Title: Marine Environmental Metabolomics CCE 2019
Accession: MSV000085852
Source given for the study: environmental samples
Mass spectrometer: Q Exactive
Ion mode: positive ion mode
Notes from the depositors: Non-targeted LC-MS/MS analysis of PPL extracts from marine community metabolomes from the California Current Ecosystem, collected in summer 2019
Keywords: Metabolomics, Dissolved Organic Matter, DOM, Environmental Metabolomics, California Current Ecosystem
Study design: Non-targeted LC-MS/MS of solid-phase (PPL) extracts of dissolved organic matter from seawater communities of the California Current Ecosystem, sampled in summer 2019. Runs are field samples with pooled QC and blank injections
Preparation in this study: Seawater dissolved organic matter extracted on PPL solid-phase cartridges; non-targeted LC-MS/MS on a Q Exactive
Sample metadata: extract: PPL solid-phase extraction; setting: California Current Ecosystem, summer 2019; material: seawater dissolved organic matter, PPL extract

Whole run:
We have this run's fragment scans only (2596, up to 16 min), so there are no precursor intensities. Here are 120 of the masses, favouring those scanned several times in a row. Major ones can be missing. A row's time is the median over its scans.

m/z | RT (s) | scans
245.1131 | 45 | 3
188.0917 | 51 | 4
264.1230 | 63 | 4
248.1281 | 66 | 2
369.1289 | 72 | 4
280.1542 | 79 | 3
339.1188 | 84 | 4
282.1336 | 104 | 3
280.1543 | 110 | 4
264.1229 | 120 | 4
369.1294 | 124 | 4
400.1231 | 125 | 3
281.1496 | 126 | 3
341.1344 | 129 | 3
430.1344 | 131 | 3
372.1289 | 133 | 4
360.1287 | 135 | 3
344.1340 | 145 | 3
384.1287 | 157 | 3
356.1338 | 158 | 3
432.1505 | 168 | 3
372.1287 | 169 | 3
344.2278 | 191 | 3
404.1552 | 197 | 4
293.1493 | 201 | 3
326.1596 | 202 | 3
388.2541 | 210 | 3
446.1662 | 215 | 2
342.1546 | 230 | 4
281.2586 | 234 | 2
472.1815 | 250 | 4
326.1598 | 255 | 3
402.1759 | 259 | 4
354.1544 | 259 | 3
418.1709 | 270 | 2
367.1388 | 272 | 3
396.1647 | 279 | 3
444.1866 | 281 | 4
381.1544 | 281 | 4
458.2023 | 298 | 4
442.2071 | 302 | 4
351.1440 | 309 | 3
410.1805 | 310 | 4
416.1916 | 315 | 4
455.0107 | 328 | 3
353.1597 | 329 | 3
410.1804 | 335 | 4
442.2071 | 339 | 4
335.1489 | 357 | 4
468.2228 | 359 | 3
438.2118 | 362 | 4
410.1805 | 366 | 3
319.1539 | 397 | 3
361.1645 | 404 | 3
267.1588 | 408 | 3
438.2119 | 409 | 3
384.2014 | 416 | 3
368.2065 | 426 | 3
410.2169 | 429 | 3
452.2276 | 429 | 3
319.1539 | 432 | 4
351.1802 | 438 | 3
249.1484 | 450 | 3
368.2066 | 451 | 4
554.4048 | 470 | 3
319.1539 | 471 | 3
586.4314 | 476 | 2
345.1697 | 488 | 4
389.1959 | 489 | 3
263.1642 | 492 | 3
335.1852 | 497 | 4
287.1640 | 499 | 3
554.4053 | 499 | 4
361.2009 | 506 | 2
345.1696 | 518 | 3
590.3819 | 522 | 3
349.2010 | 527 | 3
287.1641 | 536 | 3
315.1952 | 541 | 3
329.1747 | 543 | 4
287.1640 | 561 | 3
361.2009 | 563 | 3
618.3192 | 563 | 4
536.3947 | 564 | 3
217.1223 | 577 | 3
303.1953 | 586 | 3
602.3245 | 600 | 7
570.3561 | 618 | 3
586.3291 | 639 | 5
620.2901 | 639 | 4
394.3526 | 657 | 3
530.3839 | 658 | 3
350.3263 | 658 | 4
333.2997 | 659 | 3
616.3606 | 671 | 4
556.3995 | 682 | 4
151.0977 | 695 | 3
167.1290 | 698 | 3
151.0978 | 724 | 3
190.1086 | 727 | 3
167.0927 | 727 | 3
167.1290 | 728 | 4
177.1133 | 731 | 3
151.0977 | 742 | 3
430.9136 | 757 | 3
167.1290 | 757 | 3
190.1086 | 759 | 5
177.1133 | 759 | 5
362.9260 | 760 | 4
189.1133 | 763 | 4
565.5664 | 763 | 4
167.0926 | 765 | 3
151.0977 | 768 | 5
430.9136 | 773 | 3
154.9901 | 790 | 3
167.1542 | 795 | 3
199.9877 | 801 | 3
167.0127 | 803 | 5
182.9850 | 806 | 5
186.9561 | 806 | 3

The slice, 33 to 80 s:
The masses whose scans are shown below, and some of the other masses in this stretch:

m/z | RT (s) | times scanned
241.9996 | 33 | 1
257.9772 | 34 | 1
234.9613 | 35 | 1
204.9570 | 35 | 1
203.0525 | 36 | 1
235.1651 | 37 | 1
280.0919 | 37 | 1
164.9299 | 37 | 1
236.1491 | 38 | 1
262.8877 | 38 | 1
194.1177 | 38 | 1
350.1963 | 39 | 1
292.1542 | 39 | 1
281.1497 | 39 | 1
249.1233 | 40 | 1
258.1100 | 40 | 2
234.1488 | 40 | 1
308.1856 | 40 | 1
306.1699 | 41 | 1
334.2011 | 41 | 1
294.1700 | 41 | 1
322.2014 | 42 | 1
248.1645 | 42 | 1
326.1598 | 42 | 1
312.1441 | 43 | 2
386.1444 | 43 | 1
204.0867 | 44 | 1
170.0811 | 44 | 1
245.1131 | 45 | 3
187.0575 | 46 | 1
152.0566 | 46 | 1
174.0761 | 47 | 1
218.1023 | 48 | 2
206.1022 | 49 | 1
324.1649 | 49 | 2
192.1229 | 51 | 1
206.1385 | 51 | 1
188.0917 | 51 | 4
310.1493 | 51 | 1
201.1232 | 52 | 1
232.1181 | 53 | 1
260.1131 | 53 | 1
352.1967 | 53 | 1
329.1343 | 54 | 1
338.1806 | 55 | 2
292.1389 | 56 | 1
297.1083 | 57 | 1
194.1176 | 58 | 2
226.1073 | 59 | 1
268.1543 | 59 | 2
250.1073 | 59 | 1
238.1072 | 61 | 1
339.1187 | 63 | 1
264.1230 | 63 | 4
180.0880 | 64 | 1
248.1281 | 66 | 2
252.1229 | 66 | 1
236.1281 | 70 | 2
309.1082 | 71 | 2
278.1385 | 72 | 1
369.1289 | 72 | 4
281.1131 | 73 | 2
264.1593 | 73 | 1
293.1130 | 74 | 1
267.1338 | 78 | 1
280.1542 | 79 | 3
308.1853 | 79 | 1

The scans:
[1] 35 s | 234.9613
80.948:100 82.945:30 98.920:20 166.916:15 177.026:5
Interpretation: Likely inorganic or metal-containing ion.

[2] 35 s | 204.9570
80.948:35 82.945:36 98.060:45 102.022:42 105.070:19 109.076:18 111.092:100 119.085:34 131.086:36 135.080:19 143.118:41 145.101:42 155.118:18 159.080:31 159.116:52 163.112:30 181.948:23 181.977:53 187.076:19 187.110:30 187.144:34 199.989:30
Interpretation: Likely inorganic or metal-containing ion. This scan alone may not settle the call.

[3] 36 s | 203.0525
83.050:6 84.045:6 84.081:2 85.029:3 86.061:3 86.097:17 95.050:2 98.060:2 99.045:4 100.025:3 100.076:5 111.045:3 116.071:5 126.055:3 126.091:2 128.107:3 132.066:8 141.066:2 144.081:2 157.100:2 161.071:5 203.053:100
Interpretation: By mass alone: 98.060 C5H8NO+. Formula: undetermined. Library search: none.

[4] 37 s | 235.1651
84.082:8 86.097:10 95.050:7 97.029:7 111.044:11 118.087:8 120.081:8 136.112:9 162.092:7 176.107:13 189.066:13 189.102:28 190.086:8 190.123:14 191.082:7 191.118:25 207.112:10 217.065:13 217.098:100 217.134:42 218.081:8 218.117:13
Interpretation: By mass alone: 118.087 C5H12NO2+, 86.097 C5H12N+, 84.082 C5H10N+. Formula: undetermined. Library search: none.

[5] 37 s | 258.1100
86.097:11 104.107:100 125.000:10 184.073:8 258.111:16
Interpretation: Ranked ion formulas (unconfirmed): C8H21NO6P+, score 0.68; C10H21KNO4+, score 0.14. Assuming C8H21NO6P+: fragment formulas: 104.107 C5H14NO+, 86.097 C5H12N+. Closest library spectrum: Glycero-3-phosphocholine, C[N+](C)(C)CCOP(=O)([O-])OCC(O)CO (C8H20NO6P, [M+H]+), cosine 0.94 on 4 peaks; too weak to name it.

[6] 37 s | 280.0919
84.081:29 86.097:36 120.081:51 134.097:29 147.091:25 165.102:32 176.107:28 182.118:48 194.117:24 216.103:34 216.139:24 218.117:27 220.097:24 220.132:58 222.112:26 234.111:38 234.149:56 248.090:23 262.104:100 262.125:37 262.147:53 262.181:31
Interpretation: Composition C8H20NNaO6P+; not identified further. Another ion of the same compound would help confirm this.

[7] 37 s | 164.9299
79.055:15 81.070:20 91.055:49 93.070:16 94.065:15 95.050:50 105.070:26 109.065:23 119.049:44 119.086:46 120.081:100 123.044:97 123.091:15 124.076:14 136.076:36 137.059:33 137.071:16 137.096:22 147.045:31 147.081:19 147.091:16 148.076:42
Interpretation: Formula: undetermined. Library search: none.

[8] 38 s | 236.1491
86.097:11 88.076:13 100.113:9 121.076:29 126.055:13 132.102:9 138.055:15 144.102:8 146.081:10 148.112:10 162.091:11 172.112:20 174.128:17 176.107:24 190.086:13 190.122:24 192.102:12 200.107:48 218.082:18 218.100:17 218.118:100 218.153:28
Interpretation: By mass alone: 146.081 C6H12NO3+, 121.076 C7H9N2+, 100.113 C6H14N+, 88.076 C4H10NO+, 86.097 C5H12N+. Formula: undetermined. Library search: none.

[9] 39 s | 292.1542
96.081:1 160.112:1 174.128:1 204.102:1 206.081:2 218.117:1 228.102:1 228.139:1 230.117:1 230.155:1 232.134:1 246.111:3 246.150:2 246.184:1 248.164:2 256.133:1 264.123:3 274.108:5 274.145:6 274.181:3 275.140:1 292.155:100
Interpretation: Assigned product ions: 274.145 C16H20NO3+, 246.150 C15H20NO2+, 232.134 C14H18NO2+, 230.155 C15H20NO+, 206.081 C11H12NO3+, 96.081 C6H10N+. Composition C16H22NO4+; not identified further.

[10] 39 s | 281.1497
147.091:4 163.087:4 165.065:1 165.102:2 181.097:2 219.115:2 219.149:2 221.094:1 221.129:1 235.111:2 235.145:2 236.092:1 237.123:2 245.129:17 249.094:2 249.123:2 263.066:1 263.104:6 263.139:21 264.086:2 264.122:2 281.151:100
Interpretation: Assigned product ions: 263.139 C14H19N2O3+, 245.129 C14H17N2O2+, 235.145 C13H19N2O2+, 165.102 C9H13N2O+, 163.087 C9H11N2O+, 147.091 C9H11N2+. Composition C14H21N2O4+; not identified further.

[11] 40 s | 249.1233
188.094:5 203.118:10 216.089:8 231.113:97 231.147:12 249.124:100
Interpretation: Assigned ions: 231.113 C13H15N2O2+, 203.118 C12H15N2O+. Composition C13H17N2O3+; not identified further.

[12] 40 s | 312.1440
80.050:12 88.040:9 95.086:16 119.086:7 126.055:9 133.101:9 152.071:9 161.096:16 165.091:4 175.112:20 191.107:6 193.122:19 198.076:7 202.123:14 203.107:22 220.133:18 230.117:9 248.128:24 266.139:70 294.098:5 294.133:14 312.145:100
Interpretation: Fragment formulas: 266.139 C14H20NO4+, 248.128 C14H18NO3+. Ion C15H22NO6+, likely [M+H]+ of C15H21NO6; structure open.
Candidates for C15H21NO6 [M+H]+, with the chance of each: 11% Domoic acid, CC(=CC=CC(C)C(=O)O)C1CNC(C(=O)O)C1CC(=O)O | 89% none of these

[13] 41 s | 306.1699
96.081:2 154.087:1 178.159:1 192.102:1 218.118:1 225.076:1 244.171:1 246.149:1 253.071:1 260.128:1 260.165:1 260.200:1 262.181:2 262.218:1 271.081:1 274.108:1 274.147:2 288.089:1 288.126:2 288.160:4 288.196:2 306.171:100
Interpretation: Assigned product ions: 288.160 C17H22NO3+, 262.181 C16H24NO2+, 96.081 C6H10N+. Composition C17H24NO4+; not identified further.

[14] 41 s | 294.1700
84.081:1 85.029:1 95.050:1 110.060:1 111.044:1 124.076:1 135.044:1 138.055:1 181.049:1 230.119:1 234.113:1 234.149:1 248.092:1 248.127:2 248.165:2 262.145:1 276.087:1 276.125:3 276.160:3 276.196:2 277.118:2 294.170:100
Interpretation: Assigned product ions: 276.160 C16H22NO3+, 248.165 C15H22NO2+, 124.076 C7H10NO+. Composition C16H24NO4+; not identified further.

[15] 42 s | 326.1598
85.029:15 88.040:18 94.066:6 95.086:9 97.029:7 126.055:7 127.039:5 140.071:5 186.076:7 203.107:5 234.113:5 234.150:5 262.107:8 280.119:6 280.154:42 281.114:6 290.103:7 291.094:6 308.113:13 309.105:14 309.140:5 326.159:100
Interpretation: Peaks explained: 280.154 C15H22NO4+, 88.040 C3H6NO2+. Composition C16H24NO6+; not identified further.

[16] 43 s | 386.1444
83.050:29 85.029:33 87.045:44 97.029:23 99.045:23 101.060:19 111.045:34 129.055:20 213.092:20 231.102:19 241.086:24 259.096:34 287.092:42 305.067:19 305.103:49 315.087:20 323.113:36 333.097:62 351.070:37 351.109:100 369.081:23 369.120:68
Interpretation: Assigned product ions: 369.120 C17H21O9+, 351.109 C17H19O8+. Composition C17H24NO9+; not identified further.

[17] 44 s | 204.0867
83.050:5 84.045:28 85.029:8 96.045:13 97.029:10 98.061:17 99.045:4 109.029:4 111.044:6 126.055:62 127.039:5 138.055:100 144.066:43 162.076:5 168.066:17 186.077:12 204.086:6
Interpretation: Peaks explained: 144.066 C6H10NO3+, 138.055 C7H8NO2+, 126.055 C6H8NO2+, 84.045 C4H6NO+. Composition C8H14NO5+; not identified further.

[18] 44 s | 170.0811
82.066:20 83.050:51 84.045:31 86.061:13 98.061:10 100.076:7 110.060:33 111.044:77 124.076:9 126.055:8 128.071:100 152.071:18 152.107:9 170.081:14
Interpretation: Peaks explained: 128.071 C6H10NO2+, 111.044 C6H7O2+, 83.050 C5H7O+. Composition C8H12NO3+; not identified further.

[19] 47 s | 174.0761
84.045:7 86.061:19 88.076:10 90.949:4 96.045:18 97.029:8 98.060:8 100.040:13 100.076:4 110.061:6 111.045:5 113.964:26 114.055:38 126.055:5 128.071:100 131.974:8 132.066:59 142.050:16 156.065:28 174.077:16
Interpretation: Fragment formulas: 156.065 C7H10NO3+, 132.066 C5H10NO3+, 128.071 C6H10NO2+, 114.055 C5H8NO2+, 96.045 C5H6NO+, 86.061 C4H8NO+. Ion C7H12NO4+, likely [M+H]+ of C7H11NO4; structure open.

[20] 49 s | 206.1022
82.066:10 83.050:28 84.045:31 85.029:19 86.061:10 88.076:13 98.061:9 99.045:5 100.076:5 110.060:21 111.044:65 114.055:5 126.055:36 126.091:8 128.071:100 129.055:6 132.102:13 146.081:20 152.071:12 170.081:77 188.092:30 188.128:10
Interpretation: Peaks explained: 188.092 C8H14NO4+, 170.081 C8H12NO3+, 128.071 C6H10NO2+, 126.055 C6H8NO2+, 111.044 C6H7O2+, 84.045 C4H6NO+. Composition C8H16NO5+; not identified further.

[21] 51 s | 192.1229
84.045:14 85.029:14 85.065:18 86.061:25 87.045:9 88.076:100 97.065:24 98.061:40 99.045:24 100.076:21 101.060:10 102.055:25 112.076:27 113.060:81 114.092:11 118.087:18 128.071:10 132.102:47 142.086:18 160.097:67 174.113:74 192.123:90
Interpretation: Assigned product ions: 174.113 C8H16NO3+, 160.097 C7H14NO3+, 132.102 C6H14NO2+, 113.060 C6H9O2+, 98.061 C5H8NO+, 88.076 C4H10NO+. Composition C8H18NO4+; not identified further.

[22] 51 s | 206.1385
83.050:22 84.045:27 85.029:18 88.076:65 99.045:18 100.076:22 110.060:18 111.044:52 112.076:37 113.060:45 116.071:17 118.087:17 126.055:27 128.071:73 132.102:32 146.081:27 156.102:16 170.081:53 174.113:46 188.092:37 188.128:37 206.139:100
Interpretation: Composition C9H20NO4+; not identified further.

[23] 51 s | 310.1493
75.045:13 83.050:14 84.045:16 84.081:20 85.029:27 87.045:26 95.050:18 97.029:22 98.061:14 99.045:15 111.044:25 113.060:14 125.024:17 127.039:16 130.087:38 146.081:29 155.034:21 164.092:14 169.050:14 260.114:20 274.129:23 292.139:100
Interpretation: Assigned product ions: 292.139 C12H22NO7+, 146.081 C6H12NO3+, 130.087 C6H12NO2+. Composition C12H24NO8+; not identified further.

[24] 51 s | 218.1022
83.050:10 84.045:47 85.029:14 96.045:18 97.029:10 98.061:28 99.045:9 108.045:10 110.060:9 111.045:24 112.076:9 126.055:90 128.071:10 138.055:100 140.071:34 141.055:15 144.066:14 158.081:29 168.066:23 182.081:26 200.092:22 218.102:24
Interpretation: Fragments: 138.055 C7H8NO2+, 126.055 C6H8NO2+. Composition C9H16NO5+; not identified further.

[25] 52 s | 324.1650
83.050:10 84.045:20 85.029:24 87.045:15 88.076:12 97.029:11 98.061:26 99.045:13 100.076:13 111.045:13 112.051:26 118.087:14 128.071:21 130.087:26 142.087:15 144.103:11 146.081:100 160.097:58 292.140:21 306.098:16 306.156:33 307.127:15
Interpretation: Composition C13H26NO8+; not identified further.

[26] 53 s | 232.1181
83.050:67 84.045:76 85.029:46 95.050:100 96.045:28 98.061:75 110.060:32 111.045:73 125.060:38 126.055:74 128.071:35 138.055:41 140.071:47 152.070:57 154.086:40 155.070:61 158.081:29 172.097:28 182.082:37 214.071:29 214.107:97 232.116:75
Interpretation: Fragments: 214.107 C10H16NO4+, 98.061 C5H8NO+, 95.050 C6H7O+, 84.045 C4H6NO+. Composition C10H18NO5+; not identified further.

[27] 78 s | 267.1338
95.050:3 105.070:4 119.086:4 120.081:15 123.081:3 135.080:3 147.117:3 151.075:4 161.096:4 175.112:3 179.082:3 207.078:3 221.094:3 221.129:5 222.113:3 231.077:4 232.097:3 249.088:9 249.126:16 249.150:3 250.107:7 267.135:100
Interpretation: Precursor loses H2O + NH3 to 232.097, CH3NO to 222.113, CH2O2 to 221.129, C2H6O to 221.094. Assigned ions: 221.129 C12H17N2O2+, 120.081 C8H10N+. Best ion formula, uncertain: C13H19N2O4+.

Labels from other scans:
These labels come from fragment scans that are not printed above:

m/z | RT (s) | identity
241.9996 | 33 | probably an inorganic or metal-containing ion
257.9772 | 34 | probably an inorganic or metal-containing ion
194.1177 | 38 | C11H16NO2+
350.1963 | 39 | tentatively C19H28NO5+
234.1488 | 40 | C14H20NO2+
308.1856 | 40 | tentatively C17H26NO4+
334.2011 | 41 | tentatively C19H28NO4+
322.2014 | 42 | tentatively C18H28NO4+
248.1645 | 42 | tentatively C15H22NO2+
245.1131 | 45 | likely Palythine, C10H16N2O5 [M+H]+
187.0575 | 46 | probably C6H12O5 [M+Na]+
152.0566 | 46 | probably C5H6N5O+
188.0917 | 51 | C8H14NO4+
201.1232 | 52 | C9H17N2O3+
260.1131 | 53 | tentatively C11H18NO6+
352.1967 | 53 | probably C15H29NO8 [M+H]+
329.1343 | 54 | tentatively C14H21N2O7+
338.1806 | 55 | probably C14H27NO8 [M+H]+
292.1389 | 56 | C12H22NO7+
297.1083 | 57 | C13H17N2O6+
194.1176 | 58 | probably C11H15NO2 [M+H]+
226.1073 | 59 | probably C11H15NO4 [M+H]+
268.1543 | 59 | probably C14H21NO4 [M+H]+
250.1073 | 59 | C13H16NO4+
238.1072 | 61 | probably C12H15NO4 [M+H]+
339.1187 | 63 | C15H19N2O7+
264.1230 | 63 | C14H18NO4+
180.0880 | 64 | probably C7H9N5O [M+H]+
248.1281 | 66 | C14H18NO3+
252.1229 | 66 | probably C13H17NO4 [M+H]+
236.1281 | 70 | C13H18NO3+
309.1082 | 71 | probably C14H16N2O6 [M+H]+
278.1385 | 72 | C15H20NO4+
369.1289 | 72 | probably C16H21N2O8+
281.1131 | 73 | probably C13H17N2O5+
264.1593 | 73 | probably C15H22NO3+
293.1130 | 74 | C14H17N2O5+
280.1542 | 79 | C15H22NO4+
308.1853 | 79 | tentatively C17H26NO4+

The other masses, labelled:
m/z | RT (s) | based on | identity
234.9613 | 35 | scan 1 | probably an inorganic or metal-containing ion
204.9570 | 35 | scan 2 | probably an inorganic or metal-containing ion
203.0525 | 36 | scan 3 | not assigned
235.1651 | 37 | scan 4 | not assigned
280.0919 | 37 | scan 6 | probably C8H20NNaO6P+
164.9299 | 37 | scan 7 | not assigned
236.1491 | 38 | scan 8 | not assigned
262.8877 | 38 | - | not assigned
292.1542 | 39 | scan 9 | C16H22NO4+
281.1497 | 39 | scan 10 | C14H21N2O4+
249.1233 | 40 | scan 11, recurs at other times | C13H17N2O3+ (perhaps background, or a peak's tail)
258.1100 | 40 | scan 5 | not assigned
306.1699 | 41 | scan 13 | C17H24NO4+
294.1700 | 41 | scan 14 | C16H24NO4+
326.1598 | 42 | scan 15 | C16H24NO6+
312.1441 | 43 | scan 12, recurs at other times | probably C15H21NO6 [M+H]+ (perhaps background, or a peak's tail)
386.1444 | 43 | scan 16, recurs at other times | C17H24NO9+ (perhaps background, or a peak's tail)
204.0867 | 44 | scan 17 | C8H14NO5+
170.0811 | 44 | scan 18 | C8H12NO3+
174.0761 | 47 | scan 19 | probably C7H11NO4 [M+H]+
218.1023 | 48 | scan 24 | C9H16NO5+
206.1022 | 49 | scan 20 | C8H16NO5+
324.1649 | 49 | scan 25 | C13H26NO8+
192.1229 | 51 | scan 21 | C8H18NO4+
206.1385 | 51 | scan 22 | C9H20NO4+
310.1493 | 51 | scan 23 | C12H24NO8+
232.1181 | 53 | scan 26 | C10H18NO5+
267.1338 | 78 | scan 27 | tentatively C13H19N2O4+